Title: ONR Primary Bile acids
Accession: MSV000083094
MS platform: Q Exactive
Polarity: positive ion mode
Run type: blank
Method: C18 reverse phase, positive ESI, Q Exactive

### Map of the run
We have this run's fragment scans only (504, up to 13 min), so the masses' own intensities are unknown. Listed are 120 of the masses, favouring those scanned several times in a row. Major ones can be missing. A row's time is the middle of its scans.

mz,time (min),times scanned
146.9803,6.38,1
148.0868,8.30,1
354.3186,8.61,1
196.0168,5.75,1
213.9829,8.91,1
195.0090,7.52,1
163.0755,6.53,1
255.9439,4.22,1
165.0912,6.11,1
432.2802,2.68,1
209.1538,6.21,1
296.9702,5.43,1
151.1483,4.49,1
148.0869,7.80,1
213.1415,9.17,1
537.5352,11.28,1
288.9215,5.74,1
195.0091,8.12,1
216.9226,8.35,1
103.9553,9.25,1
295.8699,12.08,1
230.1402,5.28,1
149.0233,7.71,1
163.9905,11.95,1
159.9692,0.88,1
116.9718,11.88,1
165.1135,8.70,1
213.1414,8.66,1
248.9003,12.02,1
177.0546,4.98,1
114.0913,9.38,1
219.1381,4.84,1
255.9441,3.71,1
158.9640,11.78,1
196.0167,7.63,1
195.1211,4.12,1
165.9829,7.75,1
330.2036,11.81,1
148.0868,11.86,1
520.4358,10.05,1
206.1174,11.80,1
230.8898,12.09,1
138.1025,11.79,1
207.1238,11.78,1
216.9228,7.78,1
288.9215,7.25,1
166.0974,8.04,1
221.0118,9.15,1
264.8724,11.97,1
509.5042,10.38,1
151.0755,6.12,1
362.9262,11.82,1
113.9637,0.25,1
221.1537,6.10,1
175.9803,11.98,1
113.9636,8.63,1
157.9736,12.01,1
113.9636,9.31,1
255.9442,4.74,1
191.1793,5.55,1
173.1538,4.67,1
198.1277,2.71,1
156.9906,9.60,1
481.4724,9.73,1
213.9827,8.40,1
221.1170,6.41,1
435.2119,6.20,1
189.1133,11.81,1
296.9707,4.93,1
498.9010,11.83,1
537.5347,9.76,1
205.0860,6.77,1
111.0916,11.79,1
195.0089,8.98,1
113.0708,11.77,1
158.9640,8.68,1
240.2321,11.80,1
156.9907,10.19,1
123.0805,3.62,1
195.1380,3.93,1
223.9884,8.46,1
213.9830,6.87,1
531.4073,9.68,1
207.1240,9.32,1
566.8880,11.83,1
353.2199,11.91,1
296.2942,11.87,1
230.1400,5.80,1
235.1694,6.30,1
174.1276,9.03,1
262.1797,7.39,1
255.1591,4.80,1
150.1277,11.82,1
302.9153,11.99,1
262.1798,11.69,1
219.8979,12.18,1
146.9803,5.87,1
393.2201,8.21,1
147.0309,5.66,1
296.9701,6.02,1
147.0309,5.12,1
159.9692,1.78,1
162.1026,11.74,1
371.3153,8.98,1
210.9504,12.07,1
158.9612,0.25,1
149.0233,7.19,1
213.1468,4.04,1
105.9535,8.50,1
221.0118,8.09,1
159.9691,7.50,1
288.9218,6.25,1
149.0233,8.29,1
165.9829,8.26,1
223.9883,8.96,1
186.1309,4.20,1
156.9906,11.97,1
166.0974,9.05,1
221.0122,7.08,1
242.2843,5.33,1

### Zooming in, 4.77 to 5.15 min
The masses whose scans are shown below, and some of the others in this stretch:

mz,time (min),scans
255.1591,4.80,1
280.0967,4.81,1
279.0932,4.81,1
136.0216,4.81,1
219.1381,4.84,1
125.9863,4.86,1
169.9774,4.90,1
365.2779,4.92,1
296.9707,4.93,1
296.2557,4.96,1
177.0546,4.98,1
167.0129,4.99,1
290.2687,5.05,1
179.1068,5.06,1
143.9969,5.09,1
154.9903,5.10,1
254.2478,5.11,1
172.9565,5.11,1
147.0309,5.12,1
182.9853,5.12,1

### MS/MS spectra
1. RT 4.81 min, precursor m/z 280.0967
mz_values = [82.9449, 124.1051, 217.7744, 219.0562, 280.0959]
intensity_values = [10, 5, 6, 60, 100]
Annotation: Best ion formula, uncertain: C18H16OP+. What was isolated is the M+1 isotope of that ion.

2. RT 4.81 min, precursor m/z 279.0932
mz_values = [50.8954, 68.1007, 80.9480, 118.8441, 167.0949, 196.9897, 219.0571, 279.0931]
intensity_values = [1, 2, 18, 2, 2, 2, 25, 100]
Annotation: Best ion formula, uncertain: C18H16OP+. A better scan would help confirm this.

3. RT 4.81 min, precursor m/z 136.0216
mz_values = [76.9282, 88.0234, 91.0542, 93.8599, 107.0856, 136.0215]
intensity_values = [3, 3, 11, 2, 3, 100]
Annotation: Best ion formula, uncertain: C7H6NS+.

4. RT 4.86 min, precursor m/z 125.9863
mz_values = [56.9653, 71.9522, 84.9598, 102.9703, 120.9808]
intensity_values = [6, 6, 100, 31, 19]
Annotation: Probably not a sample metabolite as such: calcium adduct ion, CaC3H4NO2+.

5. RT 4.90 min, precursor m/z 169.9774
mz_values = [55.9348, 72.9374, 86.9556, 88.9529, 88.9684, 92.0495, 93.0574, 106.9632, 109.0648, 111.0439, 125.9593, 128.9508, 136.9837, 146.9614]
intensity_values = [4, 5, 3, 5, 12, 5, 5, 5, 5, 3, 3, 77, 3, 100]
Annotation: Reads as inorganic or metal-containing ion.

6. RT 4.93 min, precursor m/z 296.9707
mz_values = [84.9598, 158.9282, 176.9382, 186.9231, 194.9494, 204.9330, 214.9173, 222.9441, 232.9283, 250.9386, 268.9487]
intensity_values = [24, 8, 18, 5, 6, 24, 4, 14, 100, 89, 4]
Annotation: Reads as inorganic or metal-containing ion.

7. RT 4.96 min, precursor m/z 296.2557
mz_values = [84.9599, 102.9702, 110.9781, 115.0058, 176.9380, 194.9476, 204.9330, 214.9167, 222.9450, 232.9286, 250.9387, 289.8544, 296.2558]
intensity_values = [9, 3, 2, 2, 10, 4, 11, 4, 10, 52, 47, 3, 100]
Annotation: Reads as inorganic or metal-containing ion.

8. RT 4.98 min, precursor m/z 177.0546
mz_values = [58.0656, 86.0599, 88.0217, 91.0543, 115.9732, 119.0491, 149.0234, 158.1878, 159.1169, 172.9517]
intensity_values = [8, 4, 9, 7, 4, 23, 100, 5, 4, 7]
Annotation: [M+H-H2O]+ of C10H10O4, probably Monoethyl phthalate, CCOC(=O)c1ccccc1C(=O)O.
Peak formulas, by exact mass:
149.0234 = C8H5O3+
119.0491 = C8H7O+
91.0543 = C7H7+
Candidates for C10H10O4 [M+H-H2O]+, with the chance of each:
Monoethyl phthalate, CCOC(=O)c1ccccc1C(=O)O 72%
not listed 28%

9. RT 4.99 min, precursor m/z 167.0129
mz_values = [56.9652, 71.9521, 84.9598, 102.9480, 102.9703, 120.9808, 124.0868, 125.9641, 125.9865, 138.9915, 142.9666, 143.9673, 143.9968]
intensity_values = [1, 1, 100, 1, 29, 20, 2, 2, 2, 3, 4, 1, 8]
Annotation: Reads as inorganic or metal-containing ion.

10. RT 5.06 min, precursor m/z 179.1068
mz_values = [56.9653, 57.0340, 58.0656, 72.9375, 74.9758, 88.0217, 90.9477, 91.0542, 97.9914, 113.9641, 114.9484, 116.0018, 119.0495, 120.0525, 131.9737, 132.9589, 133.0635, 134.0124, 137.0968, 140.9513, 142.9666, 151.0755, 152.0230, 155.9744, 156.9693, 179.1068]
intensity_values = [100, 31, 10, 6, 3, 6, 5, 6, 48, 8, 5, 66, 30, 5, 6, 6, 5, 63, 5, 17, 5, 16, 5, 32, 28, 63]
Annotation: Best ion formula, uncertain: C11H15O2+. A better scan would help confirm this. Much of the strong signal is not assigned to this ion.

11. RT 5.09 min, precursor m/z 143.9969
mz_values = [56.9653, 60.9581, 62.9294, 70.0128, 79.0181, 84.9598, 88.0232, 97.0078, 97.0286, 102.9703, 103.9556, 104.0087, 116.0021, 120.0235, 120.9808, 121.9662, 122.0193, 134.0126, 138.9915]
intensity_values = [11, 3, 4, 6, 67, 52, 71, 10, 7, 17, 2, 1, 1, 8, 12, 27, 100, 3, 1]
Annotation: Formula: undetermined. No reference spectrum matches.

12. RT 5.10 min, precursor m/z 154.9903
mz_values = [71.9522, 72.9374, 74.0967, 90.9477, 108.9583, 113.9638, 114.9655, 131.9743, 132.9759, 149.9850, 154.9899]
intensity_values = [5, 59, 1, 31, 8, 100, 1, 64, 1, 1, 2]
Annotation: Reads as inorganic or metal-containing ion.

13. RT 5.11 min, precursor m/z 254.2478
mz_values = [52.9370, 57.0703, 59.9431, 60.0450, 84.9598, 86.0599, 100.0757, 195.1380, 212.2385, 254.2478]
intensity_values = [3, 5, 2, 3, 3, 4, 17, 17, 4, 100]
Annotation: Best ion formula, uncertain: C16H32NO+. A better scan would help confirm this.

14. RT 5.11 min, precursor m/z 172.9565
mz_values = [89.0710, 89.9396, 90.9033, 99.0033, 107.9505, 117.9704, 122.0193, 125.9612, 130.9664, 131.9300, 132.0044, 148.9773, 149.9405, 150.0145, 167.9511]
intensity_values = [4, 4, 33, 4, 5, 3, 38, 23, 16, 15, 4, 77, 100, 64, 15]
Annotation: Reads as inorganic or metal-containing ion.

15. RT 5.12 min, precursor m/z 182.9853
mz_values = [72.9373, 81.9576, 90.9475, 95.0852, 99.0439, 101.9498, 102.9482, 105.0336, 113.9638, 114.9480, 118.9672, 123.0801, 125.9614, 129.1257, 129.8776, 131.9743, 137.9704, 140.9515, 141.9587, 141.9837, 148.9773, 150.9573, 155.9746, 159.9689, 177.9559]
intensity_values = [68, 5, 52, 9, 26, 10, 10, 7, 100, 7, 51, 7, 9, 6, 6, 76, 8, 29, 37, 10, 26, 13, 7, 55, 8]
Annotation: Reads as inorganic or metal-containing ion.

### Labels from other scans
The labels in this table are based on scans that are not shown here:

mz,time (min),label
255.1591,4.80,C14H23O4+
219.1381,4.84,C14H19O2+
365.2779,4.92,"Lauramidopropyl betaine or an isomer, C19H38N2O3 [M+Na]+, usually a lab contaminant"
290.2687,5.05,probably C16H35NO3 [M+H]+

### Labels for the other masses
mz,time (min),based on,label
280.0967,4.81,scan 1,perhaps an isotope peak of C18H16OP+
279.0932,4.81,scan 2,tentatively C18H16OP+
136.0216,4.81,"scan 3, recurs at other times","tentatively C7H6NS+ (perhaps background, or a peak's tail)"
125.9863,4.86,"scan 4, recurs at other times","probably a calcium adduct ion (perhaps background, or a peak's tail)"
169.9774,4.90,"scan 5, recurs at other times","probably an inorganic or metal-containing ion (perhaps background, or a peak's tail)"
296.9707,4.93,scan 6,probably an inorganic or metal-containing ion
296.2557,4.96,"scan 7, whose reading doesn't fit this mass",unknown
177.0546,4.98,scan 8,"likely Monoethyl phthalate, C10H10O4 [M+H-H2O]+, usually a lab contaminant"
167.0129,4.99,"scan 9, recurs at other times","probably an inorganic or metal-containing ion (perhaps background, or a peak's tail)"
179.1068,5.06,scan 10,tentatively C11H15O2+ (the spectrum may be mixed)
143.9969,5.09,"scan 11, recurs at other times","unknown (perhaps background, or a peak's tail)"
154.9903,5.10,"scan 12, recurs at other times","probably an inorganic or metal-containing ion (perhaps background, or a peak's tail)"
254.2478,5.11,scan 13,tentatively C16H32NO+
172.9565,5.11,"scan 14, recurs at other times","probably an inorganic or metal-containing ion (perhaps background, or a peak's tail)"
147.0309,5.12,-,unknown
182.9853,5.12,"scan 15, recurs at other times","probably an inorganic or metal-containing ion (perhaps background, or a peak's tail)"